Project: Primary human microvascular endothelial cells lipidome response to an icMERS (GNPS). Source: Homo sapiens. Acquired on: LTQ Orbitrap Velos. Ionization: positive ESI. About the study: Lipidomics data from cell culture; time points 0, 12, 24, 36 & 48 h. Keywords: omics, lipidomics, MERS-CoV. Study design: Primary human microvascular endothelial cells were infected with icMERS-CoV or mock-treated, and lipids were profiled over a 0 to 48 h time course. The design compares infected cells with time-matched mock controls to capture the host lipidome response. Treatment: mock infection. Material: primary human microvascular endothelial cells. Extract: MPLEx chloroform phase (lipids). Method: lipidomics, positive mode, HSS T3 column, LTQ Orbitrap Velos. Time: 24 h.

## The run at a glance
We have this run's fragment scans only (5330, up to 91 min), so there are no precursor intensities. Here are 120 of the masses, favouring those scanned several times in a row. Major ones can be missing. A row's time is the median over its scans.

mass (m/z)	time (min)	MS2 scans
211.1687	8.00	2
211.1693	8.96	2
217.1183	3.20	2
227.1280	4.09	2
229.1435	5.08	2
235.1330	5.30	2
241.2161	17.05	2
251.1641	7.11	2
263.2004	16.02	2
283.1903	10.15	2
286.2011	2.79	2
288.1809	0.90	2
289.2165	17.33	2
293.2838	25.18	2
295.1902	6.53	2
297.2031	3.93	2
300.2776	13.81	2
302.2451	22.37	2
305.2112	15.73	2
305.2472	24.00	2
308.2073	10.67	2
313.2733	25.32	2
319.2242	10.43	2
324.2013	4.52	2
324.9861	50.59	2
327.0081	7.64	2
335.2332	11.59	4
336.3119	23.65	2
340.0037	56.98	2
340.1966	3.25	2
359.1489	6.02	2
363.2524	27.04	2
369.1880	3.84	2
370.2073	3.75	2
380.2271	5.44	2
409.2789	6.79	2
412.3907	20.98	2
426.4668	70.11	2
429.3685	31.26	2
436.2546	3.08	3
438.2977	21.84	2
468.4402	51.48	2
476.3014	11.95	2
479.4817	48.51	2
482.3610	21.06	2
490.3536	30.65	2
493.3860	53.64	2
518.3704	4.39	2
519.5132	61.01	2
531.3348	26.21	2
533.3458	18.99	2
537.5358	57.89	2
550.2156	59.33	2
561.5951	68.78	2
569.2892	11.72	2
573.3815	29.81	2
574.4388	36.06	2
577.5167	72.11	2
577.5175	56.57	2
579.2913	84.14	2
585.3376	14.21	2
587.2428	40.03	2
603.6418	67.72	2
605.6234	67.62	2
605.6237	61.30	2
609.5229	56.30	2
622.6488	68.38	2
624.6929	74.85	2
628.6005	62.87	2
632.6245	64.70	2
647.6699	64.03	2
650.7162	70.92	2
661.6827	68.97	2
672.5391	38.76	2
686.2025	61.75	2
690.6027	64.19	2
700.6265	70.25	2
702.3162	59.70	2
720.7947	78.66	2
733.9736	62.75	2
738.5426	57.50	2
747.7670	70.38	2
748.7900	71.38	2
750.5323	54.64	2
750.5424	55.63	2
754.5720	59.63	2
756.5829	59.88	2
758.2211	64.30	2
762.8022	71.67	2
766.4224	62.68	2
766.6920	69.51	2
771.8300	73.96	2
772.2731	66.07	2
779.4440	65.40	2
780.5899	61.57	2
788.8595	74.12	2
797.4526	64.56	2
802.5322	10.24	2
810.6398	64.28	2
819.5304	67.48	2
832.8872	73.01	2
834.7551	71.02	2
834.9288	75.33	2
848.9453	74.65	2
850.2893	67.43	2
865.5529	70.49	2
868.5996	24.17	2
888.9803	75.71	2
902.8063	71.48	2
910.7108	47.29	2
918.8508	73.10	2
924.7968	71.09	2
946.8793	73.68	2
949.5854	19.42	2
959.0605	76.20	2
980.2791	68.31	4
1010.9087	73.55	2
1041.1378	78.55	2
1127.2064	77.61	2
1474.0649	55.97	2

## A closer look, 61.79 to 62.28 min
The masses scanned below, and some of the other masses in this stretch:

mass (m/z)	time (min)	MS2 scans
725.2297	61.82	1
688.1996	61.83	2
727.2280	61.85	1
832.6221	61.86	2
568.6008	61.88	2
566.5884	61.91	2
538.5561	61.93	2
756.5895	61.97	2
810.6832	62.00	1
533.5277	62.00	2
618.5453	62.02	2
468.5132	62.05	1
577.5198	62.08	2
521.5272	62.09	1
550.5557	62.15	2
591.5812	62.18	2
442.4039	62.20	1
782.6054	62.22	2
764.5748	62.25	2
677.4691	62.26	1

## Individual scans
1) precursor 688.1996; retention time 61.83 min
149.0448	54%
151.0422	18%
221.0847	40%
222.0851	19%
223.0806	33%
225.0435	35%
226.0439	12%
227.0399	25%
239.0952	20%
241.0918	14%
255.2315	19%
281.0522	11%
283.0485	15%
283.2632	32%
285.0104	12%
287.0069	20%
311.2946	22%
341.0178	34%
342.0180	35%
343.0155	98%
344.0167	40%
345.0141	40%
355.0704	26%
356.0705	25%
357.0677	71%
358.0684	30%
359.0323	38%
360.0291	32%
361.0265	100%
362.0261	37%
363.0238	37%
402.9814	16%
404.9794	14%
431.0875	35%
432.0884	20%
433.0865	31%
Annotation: Fragments with one fitting formula: 149.0448 C5H9O5+.

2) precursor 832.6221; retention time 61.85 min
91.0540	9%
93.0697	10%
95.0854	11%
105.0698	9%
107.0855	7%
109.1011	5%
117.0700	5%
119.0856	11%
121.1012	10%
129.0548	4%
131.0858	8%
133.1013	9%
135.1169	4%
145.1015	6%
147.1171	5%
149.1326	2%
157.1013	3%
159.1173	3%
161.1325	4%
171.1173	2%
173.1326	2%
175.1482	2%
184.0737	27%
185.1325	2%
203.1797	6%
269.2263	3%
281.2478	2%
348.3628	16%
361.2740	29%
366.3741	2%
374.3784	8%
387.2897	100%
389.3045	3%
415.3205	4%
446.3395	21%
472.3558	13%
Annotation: The ion is C49H87NO7P+. Likely class: Glycerophospholipids.
Fragment ions:
- 472.3558 C26H51NO4P+
- 446.3395 C24H49NO4P+
- 415.3205 C27H43O3+
- 387.2897 C25H39O3+
- 374.3784 C26H48N+
- 361.2740 C23H37O3+
- 348.3628 C24H46N+
- 203.1797 C15H23+
- 184.0737 C5H15NO4P+
- 147.1171 C11H15+
- 145.1015 C11H13+
- 135.1169 C10H15+
- 133.1013 C10H13+
- 131.0858 C10H11+
- 129.0548 C6H9O3+
- 121.1012 C9H13+
- 119.0856 C9H11+
- 117.0700 C9H9+
- 109.1011 C8H13+
- 107.0855 C8H11+
- 105.0698 C8H9+
- 95.0854 C7H11+
- 93.0697 C7H9+
- 91.0540 C7H7+

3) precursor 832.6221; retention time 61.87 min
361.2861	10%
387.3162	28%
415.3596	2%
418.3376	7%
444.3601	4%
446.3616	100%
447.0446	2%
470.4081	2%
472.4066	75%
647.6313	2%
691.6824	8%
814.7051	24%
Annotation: The ion is C49H87NO7P+. This scan alone may not settle the call.
Fragment ions:
- 446.3616 C28H48NO3+
- 361.2861 C20H42O3P+

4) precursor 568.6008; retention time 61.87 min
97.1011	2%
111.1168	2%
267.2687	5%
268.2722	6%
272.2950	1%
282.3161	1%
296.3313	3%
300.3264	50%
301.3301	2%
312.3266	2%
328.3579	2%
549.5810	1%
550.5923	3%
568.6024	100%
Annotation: Formula candidates: C37H78NO2+ 0.87. The first would be C37H77NO2 as [M+H]+. Under C37H78NO2+: fragment formulas: 550.5923 C37H76NO+, 312.3266 C20H42NO+, 300.3264 C19H42NO+, 296.3313 C20H42N+, 267.2687 C18H35O+, 97.1011 C7H13+.

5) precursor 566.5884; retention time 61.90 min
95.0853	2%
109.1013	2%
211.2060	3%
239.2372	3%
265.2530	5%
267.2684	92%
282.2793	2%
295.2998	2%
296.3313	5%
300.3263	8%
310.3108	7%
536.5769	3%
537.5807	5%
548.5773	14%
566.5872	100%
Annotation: Likely formula C37H75NO2 ([M+H]+, ion C37H76NO2+).
Fragment ions:
- 566.5872 precursor
- 548.5773 C37H74NO+ loss of H2O
- 310.3108 C20H40NO+
- 300.3263 C19H42NO+
- 296.3313 C20H42N+
- 267.2684 C18H35O+
- 265.2530 C18H33O+

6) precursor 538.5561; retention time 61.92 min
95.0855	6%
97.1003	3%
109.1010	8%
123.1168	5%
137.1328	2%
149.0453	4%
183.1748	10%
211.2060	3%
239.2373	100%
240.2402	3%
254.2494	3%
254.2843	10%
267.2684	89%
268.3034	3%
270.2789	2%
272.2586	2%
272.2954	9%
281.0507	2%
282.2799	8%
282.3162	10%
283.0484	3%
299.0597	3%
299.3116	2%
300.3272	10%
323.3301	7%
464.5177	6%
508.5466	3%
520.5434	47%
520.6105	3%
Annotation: Likely formula C35H71NO2 ([M+H]+, ion C35H72NO2+).
Fragment ions:
- 520.5434 C35H70NO+ loss of H2O
- 464.5177 C32H66N+ loss of C3H6O2
- 323.3301 C22H43O+
- 300.3272 C19H42NO+
- 282.3162 C19H40N+
- 282.2799 C18H36NO+
- 272.2954 C17H38NO+
- 267.2684 C18H35O+
- 254.2843 C17H36N+
- 239.2373 C16H31O+
- 183.1748 C12H23O+
- 123.1168 C9H15+
- 109.1010 C8H13+
- 95.0855 C7H11+

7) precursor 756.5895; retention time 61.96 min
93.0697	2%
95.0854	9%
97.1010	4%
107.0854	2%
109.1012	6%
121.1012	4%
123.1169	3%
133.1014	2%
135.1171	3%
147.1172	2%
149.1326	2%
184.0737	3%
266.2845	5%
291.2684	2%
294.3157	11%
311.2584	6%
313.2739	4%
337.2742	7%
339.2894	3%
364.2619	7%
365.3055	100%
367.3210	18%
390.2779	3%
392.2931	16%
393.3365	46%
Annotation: The ion is C43H83NO7P+.
Fragment ions:
- 393.3365 C25H45O3+
- 392.2931 C20H43NO4P+
- 367.3210 C23H43O3+
- 365.3055 C23H41O3+
- 364.2619 C18H39NO4P+
- 337.2742 C21H37O3+
- 313.2739 C19H37O3+
- 311.2584 C19H35O3+
- 294.3157 C20H40N+
- 266.2845 C18H36N+
- 121.1012 C9H13+
- 109.1012 C8H13+
- 97.1010 C7H13+
- 95.0854 C7H11+

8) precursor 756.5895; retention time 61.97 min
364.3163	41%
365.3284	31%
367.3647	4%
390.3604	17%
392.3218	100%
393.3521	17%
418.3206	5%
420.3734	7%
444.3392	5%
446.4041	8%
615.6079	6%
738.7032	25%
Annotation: Ion formula probably C43H83NO7P+.
Fragment ions:
- 615.6079 C42H79O2+ loss of CH4NO5P
- 393.3521 C29H45+

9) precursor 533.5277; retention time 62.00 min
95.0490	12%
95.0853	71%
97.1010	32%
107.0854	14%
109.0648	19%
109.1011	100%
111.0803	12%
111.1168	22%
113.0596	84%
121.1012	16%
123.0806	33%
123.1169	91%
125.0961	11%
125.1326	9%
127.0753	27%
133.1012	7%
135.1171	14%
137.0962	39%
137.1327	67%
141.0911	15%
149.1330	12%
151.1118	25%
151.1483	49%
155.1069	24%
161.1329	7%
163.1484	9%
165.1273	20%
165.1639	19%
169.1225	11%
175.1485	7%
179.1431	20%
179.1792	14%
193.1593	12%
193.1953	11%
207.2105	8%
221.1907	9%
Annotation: The ion is C36H69O2+.
Fragment ions:
- 221.1907 C15H25O+
- 207.2105 C15H27+
- 193.1953 C14H25+
- 193.1593 C13H21O+
- 179.1792 C13H23+
- 179.1431 C12H19O+
- 175.1485 C13H19+
- 169.1225 C10H17O2+
- 165.1639 C12H21+
- 165.1273 C11H17O+
- 163.1484 C12H19+
- 161.1329 C12H17+
- 155.1069 C9H15O2+
- 151.1483 C11H19+
- 151.1118 C10H15O+
- 149.1330 C11H17+
- 141.0911 C8H13O2+
- 137.1327 C10H17+
- 137.0962 C9H13O+
- 135.1171 C10H15+
- 133.1012 C10H13+
- 127.0753 C7H11O2+
- 125.1326 C9H17+
- 125.0961 C8H13O+
- 123.1169 C9H15+
- 123.0806 C8H11O+
- 121.1012 C9H13+
- 113.0596 C6H9O2+
- 111.1168 C8H15+
- 111.0803 C7H11O+
- 109.1011 C8H13+
- 109.0648 C7H9O+
- 107.0854 C8H11+
- 97.1010 C7H13+
- 95.0853 C7H11+
- 95.0490 C6H7O+

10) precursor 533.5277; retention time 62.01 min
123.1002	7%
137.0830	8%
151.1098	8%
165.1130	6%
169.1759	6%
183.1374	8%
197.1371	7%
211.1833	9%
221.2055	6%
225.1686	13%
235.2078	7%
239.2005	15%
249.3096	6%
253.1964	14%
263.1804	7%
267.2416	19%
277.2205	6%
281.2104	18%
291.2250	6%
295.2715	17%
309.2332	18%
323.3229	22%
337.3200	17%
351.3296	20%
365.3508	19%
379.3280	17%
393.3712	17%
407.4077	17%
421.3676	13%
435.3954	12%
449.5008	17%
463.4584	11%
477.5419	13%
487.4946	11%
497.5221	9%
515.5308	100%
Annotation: The ion is C36H69O2+. This scan alone may not settle the call. Some main peaks are unassigned, so the spectrum may be mixed.

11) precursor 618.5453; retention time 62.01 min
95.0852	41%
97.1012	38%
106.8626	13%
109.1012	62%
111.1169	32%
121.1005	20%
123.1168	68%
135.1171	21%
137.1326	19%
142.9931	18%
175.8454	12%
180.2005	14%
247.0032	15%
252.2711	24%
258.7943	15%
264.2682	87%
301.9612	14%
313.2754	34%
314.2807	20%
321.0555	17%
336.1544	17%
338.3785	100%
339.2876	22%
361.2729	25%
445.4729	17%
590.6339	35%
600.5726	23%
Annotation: Ion formula probably C39H72NO4+. This scan alone may not settle the call.
Fragment ions:
- 361.2729 C23H37O3+
- 338.3785 C23H48N+
- 313.2754 C22H35N+•
- 264.2682 C18H34N+
- 137.1326 C10H17+
- 135.1171 C10H15+
- 123.1168 C9H15+
- 121.1005 C9H13+
- 111.1169 C8H15+
- 109.1012 C8H13+
- 97.1012 C7H13+
- 95.0852 C7H11+

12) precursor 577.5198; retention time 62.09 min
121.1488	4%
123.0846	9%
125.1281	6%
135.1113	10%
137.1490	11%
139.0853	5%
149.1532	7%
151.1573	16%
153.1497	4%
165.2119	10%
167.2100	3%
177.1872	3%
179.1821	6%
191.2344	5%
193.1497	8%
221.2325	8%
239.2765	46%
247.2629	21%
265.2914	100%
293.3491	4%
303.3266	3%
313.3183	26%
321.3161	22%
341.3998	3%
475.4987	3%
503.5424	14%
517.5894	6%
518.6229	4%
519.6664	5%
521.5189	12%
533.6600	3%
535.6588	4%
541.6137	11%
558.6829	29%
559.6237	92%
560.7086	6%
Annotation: The ion is C37H69O4+. This scan alone may not settle the call.

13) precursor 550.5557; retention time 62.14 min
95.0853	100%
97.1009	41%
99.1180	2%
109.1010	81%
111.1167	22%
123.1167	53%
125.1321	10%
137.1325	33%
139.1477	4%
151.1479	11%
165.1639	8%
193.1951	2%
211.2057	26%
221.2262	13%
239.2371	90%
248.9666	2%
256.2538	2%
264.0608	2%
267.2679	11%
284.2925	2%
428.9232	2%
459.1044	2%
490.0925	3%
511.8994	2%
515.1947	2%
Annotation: Ion formula probably C36H72NO2+. This ion alone may not settle the call.
Fragment ions:
- 267.2679 C18H35O+
- 239.2371 C16H31O+
- 221.2262 C16H29+
- 211.2057 C14H27O+
- 165.1639 C12H21+
- 151.1479 C11H19+
- 139.1477 C10H19+
- 137.1325 C10H17+
- 125.1321 C9H17+
- 123.1167 C9H15+
- 111.1167 C8H15+
- 109.1010 C8H13+
- 97.1009 C7H13+
- 95.0853 C7H11+

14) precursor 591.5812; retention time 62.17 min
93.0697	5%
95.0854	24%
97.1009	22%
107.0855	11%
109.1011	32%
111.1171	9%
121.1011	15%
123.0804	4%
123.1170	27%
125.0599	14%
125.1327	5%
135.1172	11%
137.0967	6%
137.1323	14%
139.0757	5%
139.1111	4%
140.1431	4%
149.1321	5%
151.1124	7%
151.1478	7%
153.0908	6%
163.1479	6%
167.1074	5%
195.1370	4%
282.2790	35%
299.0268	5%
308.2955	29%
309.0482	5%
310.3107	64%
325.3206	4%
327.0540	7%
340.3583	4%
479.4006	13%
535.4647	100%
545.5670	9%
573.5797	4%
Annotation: Fragments with one fitting formula: 163.1479 C12H19+, 151.1478 C11H19+, 151.1124 C10H15O+, 149.1321 C11H17+, 139.0757 C8H11O2+, 137.1323 C10H17+, 137.0967 C9H13O+, 135.1172 C10H15+, 125.0599 C7H9O2+, 123.1170 C9H15+, 121.1011 C9H13+, 111.1171 C8H15+, 109.1011 C8H13+, 107.0855 C8H11+, 97.1009 C7H13+, 95.0854 C7H11+.

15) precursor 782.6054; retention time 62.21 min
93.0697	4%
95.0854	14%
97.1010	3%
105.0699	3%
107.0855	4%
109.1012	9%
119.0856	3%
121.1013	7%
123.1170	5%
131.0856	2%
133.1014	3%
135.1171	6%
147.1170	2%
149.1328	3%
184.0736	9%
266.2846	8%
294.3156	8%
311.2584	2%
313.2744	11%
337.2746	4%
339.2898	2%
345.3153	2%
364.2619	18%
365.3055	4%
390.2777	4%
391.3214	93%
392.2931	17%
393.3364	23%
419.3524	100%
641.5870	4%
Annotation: The ion is C45H85NO7P+.
Fragment ions:
- 419.3524 C27H47O3+
- 393.3364 C25H45O3+
- 392.2931 C20H43NO4P+
- 391.3214 C25H43O3+
- 364.2619 C18H39NO4P+
- 337.2746 C21H37O3+
- 313.2744 C19H37O3+
- 294.3156 C20H40N+
- 266.2846 C18H36N+
- 184.0736 C5H15NO4P+
- 135.1171 C10H15+
- 123.1170 C9H15+
- 121.1013 C9H13+
- 109.1012 C8H13+
- 107.0855 C8H11+
- 95.0854 C7H11+
- 93.0697 C7H9+

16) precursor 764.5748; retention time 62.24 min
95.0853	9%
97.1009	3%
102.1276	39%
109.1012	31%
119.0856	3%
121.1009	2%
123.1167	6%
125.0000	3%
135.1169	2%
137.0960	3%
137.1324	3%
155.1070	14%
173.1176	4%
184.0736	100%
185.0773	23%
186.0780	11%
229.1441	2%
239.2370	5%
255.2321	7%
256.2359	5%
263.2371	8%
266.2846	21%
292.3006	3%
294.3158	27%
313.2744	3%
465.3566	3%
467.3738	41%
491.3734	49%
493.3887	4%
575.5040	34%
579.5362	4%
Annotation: Fragments with one fitting formula: 155.1070 C9H15O2+, 123.1167 C9H15+, 109.1012 C8H13+, 102.1276 C6H16N+, 95.0853 C7H11+.

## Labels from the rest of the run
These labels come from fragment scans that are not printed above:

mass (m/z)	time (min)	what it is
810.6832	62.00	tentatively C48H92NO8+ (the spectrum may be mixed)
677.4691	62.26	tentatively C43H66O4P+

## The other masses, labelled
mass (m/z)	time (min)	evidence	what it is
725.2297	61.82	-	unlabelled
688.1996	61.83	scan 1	unlabelled
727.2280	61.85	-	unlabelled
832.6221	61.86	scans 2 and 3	C49H87NO7P+
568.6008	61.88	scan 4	unlabelled
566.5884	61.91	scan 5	probably C37H75NO2 [M+H]+
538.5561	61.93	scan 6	probably C35H71NO2 [M+H]+
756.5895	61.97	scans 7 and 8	C43H83NO7P+
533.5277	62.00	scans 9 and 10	C36H69O2+
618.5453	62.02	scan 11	tentatively C39H72NO4+
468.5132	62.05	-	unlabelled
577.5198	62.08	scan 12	probably C37H69O4+
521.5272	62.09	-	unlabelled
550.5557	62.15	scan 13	tentatively C36H72NO2+
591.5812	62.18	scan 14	unlabelled
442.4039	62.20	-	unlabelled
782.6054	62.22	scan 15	C45H85NO7P+
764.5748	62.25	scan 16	unlabelled